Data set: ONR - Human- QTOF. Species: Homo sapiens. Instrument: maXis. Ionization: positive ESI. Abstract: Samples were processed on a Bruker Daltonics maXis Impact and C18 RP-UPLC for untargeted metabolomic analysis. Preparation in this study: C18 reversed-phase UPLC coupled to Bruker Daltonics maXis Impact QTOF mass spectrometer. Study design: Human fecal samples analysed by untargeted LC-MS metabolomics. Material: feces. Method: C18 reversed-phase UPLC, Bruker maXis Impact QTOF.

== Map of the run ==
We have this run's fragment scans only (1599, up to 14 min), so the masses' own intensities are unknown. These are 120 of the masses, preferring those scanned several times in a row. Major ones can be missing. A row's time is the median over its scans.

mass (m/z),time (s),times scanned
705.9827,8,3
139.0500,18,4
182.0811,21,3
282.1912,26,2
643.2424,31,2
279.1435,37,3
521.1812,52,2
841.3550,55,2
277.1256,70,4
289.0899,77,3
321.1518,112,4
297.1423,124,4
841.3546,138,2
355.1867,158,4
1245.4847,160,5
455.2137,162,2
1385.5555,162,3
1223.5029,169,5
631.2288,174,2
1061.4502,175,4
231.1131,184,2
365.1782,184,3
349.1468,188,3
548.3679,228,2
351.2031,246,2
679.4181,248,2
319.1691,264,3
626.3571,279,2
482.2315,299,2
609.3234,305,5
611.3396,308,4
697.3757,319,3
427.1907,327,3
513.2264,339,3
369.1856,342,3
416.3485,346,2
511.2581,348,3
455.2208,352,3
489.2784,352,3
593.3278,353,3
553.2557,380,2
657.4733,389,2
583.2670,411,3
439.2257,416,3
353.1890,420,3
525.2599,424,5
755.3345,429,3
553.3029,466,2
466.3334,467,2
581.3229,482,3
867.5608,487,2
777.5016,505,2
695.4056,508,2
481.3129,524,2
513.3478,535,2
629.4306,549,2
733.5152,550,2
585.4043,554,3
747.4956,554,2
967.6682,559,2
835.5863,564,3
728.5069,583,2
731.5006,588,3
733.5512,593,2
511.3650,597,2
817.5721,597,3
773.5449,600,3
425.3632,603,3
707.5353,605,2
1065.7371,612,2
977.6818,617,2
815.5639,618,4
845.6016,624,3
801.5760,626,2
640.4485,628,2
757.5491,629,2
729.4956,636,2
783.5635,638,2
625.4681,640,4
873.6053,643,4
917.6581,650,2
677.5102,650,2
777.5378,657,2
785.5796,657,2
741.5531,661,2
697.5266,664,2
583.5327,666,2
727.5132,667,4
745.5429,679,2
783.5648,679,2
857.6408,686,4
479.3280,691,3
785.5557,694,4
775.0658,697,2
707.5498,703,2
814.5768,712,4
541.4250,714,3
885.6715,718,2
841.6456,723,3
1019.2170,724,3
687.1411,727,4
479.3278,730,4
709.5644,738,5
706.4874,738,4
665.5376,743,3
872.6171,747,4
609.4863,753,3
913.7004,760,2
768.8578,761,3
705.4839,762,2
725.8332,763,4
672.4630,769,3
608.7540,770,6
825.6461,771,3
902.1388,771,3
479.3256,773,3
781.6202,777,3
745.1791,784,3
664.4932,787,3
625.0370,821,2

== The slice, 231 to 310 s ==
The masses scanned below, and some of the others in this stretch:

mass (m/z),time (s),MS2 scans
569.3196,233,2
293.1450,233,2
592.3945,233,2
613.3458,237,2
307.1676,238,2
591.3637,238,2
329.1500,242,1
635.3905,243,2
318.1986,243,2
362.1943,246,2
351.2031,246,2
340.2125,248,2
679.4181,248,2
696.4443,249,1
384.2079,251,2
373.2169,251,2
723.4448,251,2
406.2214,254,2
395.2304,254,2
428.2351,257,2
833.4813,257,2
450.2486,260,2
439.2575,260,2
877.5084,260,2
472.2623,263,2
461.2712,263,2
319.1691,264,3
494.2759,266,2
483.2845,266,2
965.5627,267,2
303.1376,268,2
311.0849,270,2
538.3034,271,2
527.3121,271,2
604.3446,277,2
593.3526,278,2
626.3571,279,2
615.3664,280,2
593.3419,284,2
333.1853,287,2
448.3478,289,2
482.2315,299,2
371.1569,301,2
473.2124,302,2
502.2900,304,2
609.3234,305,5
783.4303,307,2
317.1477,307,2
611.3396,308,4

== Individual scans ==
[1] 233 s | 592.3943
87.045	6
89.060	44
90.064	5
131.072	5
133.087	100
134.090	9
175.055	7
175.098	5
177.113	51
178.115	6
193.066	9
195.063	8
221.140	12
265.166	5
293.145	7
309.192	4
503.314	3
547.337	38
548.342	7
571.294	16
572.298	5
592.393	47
Likely formula C26H54O13 ([M+NH4]+, ion C26H58NO13+). (p = 0.74). Likely class: Organooxygen compounds.
Fragment ions:
592.393 C26H58NO13+ (precursor)
547.337 C24H51O13+ (C2H7N lost)
309.192 C14H29O7+
265.166 C12H25O6+
195.063 C10H11O4+
193.066 C14H9O+
177.113 C8H17O4+
175.098 C8H15O4+
133.087 C6H13O3+
131.072 C6H11O3+
89.060 C4H9O2+
87.045 C4H7O2+

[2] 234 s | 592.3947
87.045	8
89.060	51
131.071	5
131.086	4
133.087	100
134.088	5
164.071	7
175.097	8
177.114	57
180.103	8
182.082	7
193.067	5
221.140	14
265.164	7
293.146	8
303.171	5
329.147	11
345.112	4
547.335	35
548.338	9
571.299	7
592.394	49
Ion formula probably C26H58NO13+. (p = 0.77). Likely class: Organooxygen compounds.
Fragment ions:
592.394 C26H58NO13+ (precursor)
547.335 C24H51O13+ (C2H7N lost)
303.171 C22H23O+
265.164 C12H25O6+
182.082 C9H12NO3+
180.103 C10H14NO2+
175.097 C8H15O4+
164.071 C9H10NO2+
133.087 C6H13O3+
131.086 C10H11+
131.071 C6H11O3+
89.060 C4H9O2+
87.045 C4H7O2+

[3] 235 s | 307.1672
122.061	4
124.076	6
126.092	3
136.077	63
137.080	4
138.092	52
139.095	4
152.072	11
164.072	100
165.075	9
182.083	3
The ion is C16H23N2O4+. (p = 0.99).
Fragment ions:
164.072 C9H10NO2+ (C7H13NO2 lost)
152.072 C8H10NO2+ (C8H13NO2 lost)
138.092 C8H12NO+ (C8H11NO3 lost)
136.077 C8H10NO+ (C8H13NO3 lost)
124.076 C7H10NO+ (C9H13NO3 lost)

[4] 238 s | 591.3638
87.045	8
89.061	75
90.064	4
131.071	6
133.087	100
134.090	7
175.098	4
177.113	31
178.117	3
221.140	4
[M+H]+ of C26H54O14: HO-PEG13-OH, OCCOCCOCCOCCOCCOCCOCCOCCOCCOCCOCCOCCOCCO. (p = 0.96). Likely class: Organooxygen compounds.
Fragment ions:
177.113 C8H17O4+ (*CCOCCOCCOCCO)
175.098 C8H15O4+
133.087 C6H13O3+ (*CCOCCOCCO)
131.071 C6H11O3+
89.061 C4H9O2+ (*CCOCCO)
87.045 C4H7O2+
Candidates for C26H54O14 [M+H]+, with the chance of each:
HO-PEG13-OH, OCCOCCOCCOCCOCCOCCOCCOCCOCCOCCOCCOCCOCCO: 96%
not listed: 4%

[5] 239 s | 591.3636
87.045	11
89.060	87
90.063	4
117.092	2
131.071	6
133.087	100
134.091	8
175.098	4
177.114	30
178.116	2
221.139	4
[M+H]+ of C26H54O14: HO-PEG13-OH, OCCOCCOCCOCCOCCOCCOCCOCCOCCOCCOCCOCCOCCO. (p = 0.96). Likely class: Organooxygen compounds.
Fragment ions:
177.114 C8H17O4+ (*CCOCCOCCOCCO)
175.098 C8H15O4+
133.087 C6H13O3+ (*CCOCCOCCO)
131.071 C6H11O3+
89.060 C4H9O2+ (*CCOCCO)
87.045 C4H7O2+
Candidates for C26H54O14 [M+H]+, with the chance of each:
HO-PEG13-OH, OCCOCCOCCOCCOCCOCCOCCOCCOCCOCCOCCOCCOCCO: 96%
not listed: 4%

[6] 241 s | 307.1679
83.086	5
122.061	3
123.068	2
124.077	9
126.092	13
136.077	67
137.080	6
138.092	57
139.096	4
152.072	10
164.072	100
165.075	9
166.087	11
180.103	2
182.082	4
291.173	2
The ion is C16H23N2O4+. (p = 0.99).
Fragment ions:
166.087 C9H12NO2+ (C7H11NO2 lost)
164.072 C9H10NO2+ (C7H13NO2 lost)
152.072 C8H10NO2+ (C8H13NO2 lost)
138.092 C8H12NO+ (C8H11NO3 lost)
136.077 C8H10NO+ (C8H13NO3 lost)
126.092 C7H12NO+ (C9H11NO3 lost)
124.077 C7H10NO+ (C9H13NO3 lost)
83.086 C6H11+

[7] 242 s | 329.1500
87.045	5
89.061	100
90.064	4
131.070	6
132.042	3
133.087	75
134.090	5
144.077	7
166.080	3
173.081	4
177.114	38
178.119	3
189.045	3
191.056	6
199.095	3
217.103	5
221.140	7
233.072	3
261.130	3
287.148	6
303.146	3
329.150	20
The ion is C16H22N2NaO4+. Another ion of the same compound would help confirm this. (p = 0.93).
Fragment ions:
329.150 C16H22N2NaO4+ (precursor)
144.077 C8H11NNa+ (C8H11NO4 lost)
131.070 C6H11O3+ (C10H11N2NaO lost)
87.045 C4H7O2+

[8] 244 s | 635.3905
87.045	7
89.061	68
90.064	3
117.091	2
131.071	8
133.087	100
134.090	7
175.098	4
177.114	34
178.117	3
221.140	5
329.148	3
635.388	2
[M+H]+ of C28H58O15, probably HO-PEG14-OH, OCCOCCOCCOCCOCCOCCOCCOCCOCCOCCOCCOCCOCCOCCO. (p = 0.81). Likely class: Organooxygen compounds.
Fragment ions:
635.388 C28H59O15+ (precursor)
221.140 C10H21O5+ (*CCOCCOCCOCCOCCO)
177.114 C8H17O4+ (*CCOCCOCCOCCO)
133.087 C6H13O3+ (*CCOCCOCCO)
131.071 C6H11O3+
89.061 C4H9O2+ (*CCOCCO)
87.045 C4H7O2+
Candidates for C28H58O15 [M+H]+, with the chance of each:
HO-PEG14-OH, OCCOCCOCCOCCOCCOCCOCCOCCOCCOCCOCCOCCOCCOCCO: 81%
not listed: 19%

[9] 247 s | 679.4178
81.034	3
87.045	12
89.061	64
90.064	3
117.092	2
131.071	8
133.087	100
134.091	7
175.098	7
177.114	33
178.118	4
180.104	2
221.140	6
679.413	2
Tentatively HO-PEG15-OH, OCCOCCOCCOCCOCCOCCOCCOCCOCCOCCOCCOCCOCCOCCOCCO (C30H62O16, [M+H]+). This scan alone may not settle the call. (p = 0.54).
Fragment ions:
679.413 C30H63O16+ (precursor)
221.140 C10H21O5+
175.098 C8H15O4+
133.087 C6H13O3+
131.071 C6H11O3+
89.061 C4H9O2+
87.045 C4H7O2+
Candidates for C30H62O16 [M+H]+, with the chance of each:
HO-PEG15-OH, OCCOCCOCCOCCOCCOCCOCCOCCOCCOCCOCCOCCOCCOCCOCCO: 54%
not listed: 46%

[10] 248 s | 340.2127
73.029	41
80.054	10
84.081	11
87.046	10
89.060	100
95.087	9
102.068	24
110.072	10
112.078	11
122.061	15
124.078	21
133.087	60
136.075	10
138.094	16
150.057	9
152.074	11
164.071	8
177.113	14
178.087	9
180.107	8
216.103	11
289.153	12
Ion formula probably C18H30NO5+. (p = 0.52).
Fragment ions:
178.087 C10H12NO2+ (C8H18O3 lost)
164.071 C9H10NO2+ (C9H20O3 lost)
150.057 C8H8NO2+ (C10H22O3 lost)
136.075 C8H10NO+
122.061 C7H8NO+
95.087 C7H11+
87.046 C4H7O2+
84.081 C5H10N+
73.029 C3H5O2+

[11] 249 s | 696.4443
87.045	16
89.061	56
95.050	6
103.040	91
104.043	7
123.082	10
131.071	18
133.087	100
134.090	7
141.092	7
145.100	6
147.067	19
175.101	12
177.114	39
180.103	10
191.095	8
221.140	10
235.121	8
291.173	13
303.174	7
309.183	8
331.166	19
Elutes with scan 9, and the two masses fit one molecule, C30H62O16, as [M+H]+ there and [M+NH4]+ here. Tentatively HO-PEG15-OH, OCCOCCOCCOCCOCCOCCOCCOCCOCCOCCOCCOCCOCCOCCOCCO (C30H62O16, [M+NH4]+). (p = 0.54).
Fragment ions:
331.166 C23H23O2+
309.183 C21H25O2+
303.174 C22H23O+
291.173 C21H23O+
180.103 C10H14NO2+
177.114 C8H17O4+
145.100 C11H13+
141.092 C8H13O2+
133.087 C6H13O3+
131.071 C6H11O3+
123.082 C8H11O+
103.040 C4H7O3+
95.050 C6H7O+
89.061 C4H9O2+
87.045 C4H7O2+
Candidates for C30H62O16 [M+NH4]+, with the chance of each:
HO-PEG15-OH, OCCOCCOCCOCCOCCOCCOCCOCCOCCOCCOCCOCCOCCOCCOCCO: 54%
not listed: 46%

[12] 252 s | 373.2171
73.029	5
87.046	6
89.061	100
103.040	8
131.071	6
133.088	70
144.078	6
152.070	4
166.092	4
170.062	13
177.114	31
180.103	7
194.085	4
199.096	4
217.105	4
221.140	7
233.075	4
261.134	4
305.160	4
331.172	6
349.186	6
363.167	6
Likely magnesium adduct ion: MgC17H35NO4S+. (p = 0.54)

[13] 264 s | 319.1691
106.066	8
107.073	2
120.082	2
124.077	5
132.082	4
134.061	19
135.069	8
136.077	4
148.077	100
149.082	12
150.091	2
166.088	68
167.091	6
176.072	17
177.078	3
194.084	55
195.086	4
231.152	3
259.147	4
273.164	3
Likely formula C17H22N2O4 ([M+H]+, ion C17H23N2O4+). (p = 0.88).
Fragment ions:
176.072 C10H10NO2+ (C7H13NO2 lost)
148.077 C9H10NO+ (C8H13NO3 lost)
136.077 C8H10NO+ (C9H13NO3 lost)
134.061 C8H8NO+ (C9H15NO3 lost)
132.082 C9H10N+ (C8H13NO4 lost)
124.077 C7H10NO+ (C10H13NO3 lost)
106.066 C7H8N+

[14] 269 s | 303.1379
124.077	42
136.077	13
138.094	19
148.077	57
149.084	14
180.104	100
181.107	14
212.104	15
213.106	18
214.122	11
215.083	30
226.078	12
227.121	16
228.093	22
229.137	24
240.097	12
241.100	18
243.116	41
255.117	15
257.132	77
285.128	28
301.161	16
Ion formula probably C13H23N2O4S+. (p = 0.52).
Fragment ions:
285.128 C13H21N2O3S+ (H2O lost)
257.132 C12H21N2O2S+ (CH2O2 lost)
255.117 C12H19N2O2S+ (CH4O2 lost)
243.116 C11H19N2O2S+ (C2H4O2 lost)
241.100 C11H17N2O2S+ (C2H6O2 lost)
229.137 C11H21N2OS+ (C2H2O3 lost)
227.121 C11H19N2OS+ (C2H4O3 lost)
215.083 C9H15N2O2S+ (C4H8O2 lost)
213.106 C10H17N2OS+ (C3H6O3 lost)
180.104 C7H18NO2S+ (C6H5NO2 lost)
124.077 C7H10NO+ (C6H13NO3S lost)

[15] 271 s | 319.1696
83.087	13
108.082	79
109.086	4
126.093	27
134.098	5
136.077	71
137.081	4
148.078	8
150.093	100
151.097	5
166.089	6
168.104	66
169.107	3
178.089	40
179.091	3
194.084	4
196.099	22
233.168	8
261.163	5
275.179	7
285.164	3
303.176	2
Ion formula probably C17H23N2O4+. (p = 0.72).
Fragment ions:
136.077 C8H10NO+ (C9H13NO3 lost)
134.098 C9H12N+ (C8H11NO4 lost)
126.093 C7H12NO+ (C10H11NO3 lost)
108.082 C7H10N+
83.087 C6H11+

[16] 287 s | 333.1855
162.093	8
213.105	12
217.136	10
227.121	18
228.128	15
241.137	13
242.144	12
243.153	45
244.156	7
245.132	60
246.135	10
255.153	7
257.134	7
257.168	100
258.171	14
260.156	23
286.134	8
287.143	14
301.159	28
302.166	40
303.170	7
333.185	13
Likely calcium adduct ion: CaC17H29N2O2+. (p = 0.59)

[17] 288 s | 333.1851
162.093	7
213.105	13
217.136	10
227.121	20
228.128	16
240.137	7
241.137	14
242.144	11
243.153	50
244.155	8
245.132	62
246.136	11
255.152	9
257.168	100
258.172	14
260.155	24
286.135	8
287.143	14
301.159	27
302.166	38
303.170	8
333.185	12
Likely calcium adduct ion: CaC17H29N2O2+. (p = 0.59)

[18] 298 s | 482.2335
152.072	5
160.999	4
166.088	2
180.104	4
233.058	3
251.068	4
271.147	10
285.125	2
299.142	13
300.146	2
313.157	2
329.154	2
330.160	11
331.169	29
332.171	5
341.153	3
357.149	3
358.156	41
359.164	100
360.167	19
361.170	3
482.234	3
Likely formula C26H31N3O6 ([M+H]+, ion C26H32N3O6+). (p = 0.78). Likely class: Tetrapyrroles and derivatives.
Fragment ions:
330.160 C21H20N3O+ (C5H12O5 lost)
152.072 C8H10NO2+

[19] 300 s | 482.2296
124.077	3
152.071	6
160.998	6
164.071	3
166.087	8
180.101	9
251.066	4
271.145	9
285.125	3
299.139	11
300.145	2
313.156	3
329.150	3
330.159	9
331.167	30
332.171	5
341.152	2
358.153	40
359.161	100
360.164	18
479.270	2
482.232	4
Likely formula C26H31N3O6 ([M+H]+, ion C26H32N3O6+). (p = 0.77). Likely class: Tetrapyrroles and derivatives.
Fragment ions:
482.232 C26H32N3O6+ (precursor)
330.159 C21H20N3O+ (C5H12O5 lost)
271.145 C16H19N2O2+
180.101 C10H14NO2+
166.087 C9H12NO2+
152.071 C8H10NO2+

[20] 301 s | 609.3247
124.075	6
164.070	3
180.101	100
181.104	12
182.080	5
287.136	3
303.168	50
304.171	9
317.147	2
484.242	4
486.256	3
Likely formula C33H44N4O7 ([M+H]+, ion C33H45N4O7+). (p = 0.87). Likely class: Tetrapyrroles and derivatives.
Fragment ions:
180.101 C10H14NO2+
124.075 C7H10NO+

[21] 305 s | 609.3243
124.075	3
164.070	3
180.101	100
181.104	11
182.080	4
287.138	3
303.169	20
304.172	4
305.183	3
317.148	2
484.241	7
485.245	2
Likely formula C33H44N4O7 ([M+H]+, ion C33H45N4O7+). (p = 0.87). Likely class: Tetrapyrroles and derivatives.
Fragment ions:
484.241 C26H34N3O6+ (C7H11NO lost)
182.080 C9H12NO3+
180.101 C10H14NO2+

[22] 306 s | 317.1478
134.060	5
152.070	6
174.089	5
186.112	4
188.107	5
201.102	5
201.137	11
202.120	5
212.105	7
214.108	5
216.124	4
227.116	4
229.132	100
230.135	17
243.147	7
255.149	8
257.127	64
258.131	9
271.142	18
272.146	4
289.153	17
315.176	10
Likely formula C17H20N2O4 ([M+H]+, ion C17H21N2O4+). (p = 0.96).
Fragment ions:
289.153 C16H21N2O3+ (CO lost)
271.142 C16H19N2O2+ (CH2O2 lost)
257.127 C15H17N2O2+ (C2H4O2 lost)
255.149 C16H19N2O+ (CH2O3 lost)
243.147 C15H19N2O+ (C2H2O3 lost)
229.132 C14H17N2O+ (C3H4O3 lost)
227.116 C14H15N2O+ (C3H6O3 lost)
214.108 C10H16NO4+ (C7H5N lost)
202.120 C13H16NO+ (C4H5NO3 lost)
201.137 C13H17N2+ (C4H4O4 lost)
201.102 C12H13N2O+ (C5H8O3 lost)
188.107 C12H14NO+ (C5H7NO3 lost)
186.112 C9H16NO3+ (C8H5NO lost)
152.070 C8H10NO2+ (C9H11NO2 lost)
134.060 C8H8NO+ (C9H13NO3 lost)

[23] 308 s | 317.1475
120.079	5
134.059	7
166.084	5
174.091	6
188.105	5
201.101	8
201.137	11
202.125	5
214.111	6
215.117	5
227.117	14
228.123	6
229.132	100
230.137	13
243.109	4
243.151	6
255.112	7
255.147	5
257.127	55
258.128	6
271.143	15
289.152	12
Likely formula C17H20N2O4 ([M+H]+, ion C17H21N2O4+). (p = 0.95).
Fragment ions:
289.152 C16H21N2O3+ (CO lost)
271.143 C16H19N2O2+ (CH2O2 lost)
257.127 C15H17N2O2+ (C2H4O2 lost)
255.147 C16H19N2O+ (CH2O3 lost)
255.112 C15H15N2O2+ (C2H6O2 lost)
243.151 C15H19N2O+ (C2H2O3 lost)
229.132 C14H17N2O+ (C3H4O3 lost)
228.123 C11H18NO4+ (C6H3N lost)
227.117 C14H15N2O+ (C3H6O3 lost)
215.117 C13H15N2O+ (C4H6O3 lost)
201.137 C13H17N2+ (C4H4O4 lost)
201.101 C12H13N2O+ (C5H8O3 lost)
188.105 C12H14NO+ (C5H7NO3 lost)
174.091 C11H12NO+ (C6H9NO3 lost)
166.084 C9H12NO2+ (C8H9NO2 lost)
134.059 C8H8NO+ (C9H13NO3 lost)
120.079 C8H10N+ (C9H11NO4 lost)

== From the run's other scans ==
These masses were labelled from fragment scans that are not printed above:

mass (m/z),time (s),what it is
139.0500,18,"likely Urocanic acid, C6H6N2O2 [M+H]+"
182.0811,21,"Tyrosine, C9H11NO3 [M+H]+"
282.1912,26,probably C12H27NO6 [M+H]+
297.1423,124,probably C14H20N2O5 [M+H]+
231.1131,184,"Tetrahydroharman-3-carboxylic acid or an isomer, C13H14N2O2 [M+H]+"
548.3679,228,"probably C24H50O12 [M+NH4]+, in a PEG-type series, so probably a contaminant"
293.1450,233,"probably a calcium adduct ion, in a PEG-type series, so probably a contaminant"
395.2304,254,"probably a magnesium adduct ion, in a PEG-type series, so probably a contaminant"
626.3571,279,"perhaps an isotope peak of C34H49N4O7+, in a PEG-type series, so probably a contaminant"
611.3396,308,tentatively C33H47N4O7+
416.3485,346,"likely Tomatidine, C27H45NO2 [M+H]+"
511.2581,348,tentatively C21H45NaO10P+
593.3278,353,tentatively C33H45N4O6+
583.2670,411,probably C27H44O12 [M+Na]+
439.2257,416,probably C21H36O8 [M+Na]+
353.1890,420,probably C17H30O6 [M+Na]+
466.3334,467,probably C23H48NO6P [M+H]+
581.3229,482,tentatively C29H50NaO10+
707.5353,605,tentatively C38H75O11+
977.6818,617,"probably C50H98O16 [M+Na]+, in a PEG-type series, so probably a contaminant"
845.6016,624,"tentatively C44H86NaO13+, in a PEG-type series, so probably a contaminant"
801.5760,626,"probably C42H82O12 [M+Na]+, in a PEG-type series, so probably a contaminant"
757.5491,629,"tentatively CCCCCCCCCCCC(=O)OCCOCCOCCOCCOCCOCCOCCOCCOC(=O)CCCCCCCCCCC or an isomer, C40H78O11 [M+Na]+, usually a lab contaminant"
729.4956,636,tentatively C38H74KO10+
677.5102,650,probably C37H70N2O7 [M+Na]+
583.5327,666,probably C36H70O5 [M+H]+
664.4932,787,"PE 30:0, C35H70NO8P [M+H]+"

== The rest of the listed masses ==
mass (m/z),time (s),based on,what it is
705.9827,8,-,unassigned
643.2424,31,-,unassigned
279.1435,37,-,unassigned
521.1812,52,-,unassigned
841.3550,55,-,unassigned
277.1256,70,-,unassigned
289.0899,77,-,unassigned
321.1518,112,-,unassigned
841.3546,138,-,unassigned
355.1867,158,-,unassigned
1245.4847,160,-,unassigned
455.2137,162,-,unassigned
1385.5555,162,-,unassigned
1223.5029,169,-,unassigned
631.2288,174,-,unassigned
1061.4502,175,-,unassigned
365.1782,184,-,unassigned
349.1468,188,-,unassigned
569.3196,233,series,"likely an ethoxylated polymer, in a series 44.026 Da apart in neutral mass"
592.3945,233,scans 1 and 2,"probably C26H54O13 [M+NH4]+, in a PEG-type series, so probably a contaminant"
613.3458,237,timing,"probably [M+Na]+ of the molecule that gives 591.3637 (HO-PEG13-OH), usually a lab contaminant"
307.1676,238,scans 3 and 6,C16H23N2O4+
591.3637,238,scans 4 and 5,"HO-PEG13-OH, C26H54O14 [M+H]+, usually a lab contaminant"
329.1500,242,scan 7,probably C16H22N2NaO4+
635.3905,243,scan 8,"likely HO-PEG14-OH, C28H58O15 [M+H]+, usually a lab contaminant"
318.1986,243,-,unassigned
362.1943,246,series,"likely an ethoxylated polymer, in a series 44.026 Da apart in neutral mass"
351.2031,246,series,"likely an ethoxylated polymer, in a series 44.026 Da apart in neutral mass"
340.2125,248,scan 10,tentatively C18H30NO5+
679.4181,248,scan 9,"tentatively HO-PEG15-OH, C30H62O16 [M+H]+, usually a lab contaminant"
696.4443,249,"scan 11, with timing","probably [M+NH4]+ of the molecule that gives 679.4181 (tentatively HO-PEG15-OH), usually a lab contaminant"
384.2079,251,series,"likely an ethoxylated polymer, in a series 44.026 Da apart in neutral mass"
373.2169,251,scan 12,"probably a magnesium adduct ion, in a PEG-type series, so probably a contaminant"
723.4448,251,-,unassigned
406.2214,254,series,"likely an ethoxylated polymer, in a series 44.026 Da apart in neutral mass"
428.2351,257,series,"likely an ethoxylated polymer, in a series 44.026 Da apart in neutral mass"
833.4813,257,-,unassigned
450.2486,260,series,"likely an ethoxylated polymer, in a series 44.026 Da apart in neutral mass"
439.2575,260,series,"likely an ethoxylated polymer, in a series 44.026 Da apart in neutral mass"
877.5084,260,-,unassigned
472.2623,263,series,"likely an ethoxylated polymer, in a series 44.026 Da apart in neutral mass"
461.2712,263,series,"likely an ethoxylated polymer, in a series 44.026 Da apart in neutral mass"
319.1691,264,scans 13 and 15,probably C17H22N2O4 [M+H]+
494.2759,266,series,"likely an ethoxylated polymer, in a series 44.026 Da apart in neutral mass"
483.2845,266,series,"likely an ethoxylated polymer, in a series 44.026 Da apart in neutral mass"
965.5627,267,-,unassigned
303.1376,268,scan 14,tentatively C13H23N2O4S+
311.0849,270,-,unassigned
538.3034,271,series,"likely an ethoxylated polymer, in a series 44.026 Da apart in neutral mass"
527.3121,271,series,"likely an ethoxylated polymer, in a series 44.026 Da apart in neutral mass"
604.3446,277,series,"likely an ethoxylated polymer, in a series 44.026 Da apart in neutral mass"
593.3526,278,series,"likely an ethoxylated polymer, in a series 44.026 Da apart in neutral mass"
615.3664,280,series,"likely an ethoxylated polymer, in a series 44.026 Da apart in neutral mass"
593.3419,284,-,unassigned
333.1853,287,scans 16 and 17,probably a calcium adduct ion
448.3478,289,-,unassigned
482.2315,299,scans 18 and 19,probably C26H31N3O6 [M+H]+
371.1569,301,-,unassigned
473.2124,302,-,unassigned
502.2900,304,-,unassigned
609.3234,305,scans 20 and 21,probably C33H44N4O7 [M+H]+
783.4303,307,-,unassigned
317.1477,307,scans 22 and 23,probably C17H20N2O4 [M+H]+
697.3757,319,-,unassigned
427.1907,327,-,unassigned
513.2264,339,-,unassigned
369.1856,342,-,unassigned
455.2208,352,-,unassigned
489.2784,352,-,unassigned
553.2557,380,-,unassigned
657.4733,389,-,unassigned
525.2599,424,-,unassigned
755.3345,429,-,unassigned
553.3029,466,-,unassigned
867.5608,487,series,"likely an ethoxylated polymer, in a series 44.026 Da apart in neutral mass"
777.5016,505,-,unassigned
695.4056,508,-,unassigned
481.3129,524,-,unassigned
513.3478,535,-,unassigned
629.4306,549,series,"likely an ethoxylated polymer, in a series 44.026 Da apart in neutral mass"
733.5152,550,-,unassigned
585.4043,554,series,"likely an ethoxylated polymer, in a series 44.026 Da apart in neutral mass"
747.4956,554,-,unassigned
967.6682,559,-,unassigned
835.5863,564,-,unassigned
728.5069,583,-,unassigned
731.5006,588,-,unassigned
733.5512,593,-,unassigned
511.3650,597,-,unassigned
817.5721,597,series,"likely an ethoxylated polymer, in a series 44.026 Da apart in neutral mass"
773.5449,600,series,"likely an ethoxylated polymer, in a series 44.026 Da apart in neutral mass"
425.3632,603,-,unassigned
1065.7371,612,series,"likely an ethoxylated polymer, in a series 44.026 Da apart in neutral mass"
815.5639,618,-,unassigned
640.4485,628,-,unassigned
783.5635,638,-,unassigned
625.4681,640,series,"likely an ethoxylated polymer, in a series 44.026 Da apart in neutral mass"
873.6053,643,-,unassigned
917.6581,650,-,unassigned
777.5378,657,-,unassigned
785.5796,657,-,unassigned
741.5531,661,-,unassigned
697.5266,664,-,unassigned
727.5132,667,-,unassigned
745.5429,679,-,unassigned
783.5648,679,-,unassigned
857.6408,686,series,"likely an ethoxylated polymer, in a series 44.026 Da apart in neutral mass"
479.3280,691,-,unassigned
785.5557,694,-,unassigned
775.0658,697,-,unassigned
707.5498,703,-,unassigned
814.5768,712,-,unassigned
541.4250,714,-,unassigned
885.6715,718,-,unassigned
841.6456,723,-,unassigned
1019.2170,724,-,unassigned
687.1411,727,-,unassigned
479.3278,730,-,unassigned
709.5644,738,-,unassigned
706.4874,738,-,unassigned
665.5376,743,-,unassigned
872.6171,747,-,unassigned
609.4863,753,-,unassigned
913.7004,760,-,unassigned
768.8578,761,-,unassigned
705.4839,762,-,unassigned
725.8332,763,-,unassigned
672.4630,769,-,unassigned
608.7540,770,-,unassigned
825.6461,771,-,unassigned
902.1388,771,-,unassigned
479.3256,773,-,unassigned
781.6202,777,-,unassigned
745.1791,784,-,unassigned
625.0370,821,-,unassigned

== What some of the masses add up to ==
- At 238 s, 2 masses probably come from one molecule, HO-PEG13-OH (C26H54O14), usually a lab contaminant: 591.3637 [M+H]+ and 613.3458 [M+Na]+.
- At 248 s, 2 masses probably come from one molecule, tentatively HO-PEG15-OH (C30H62O16), usually a lab contaminant: 679.4181 [M+H]+ and 696.4443 [M+NH4]+.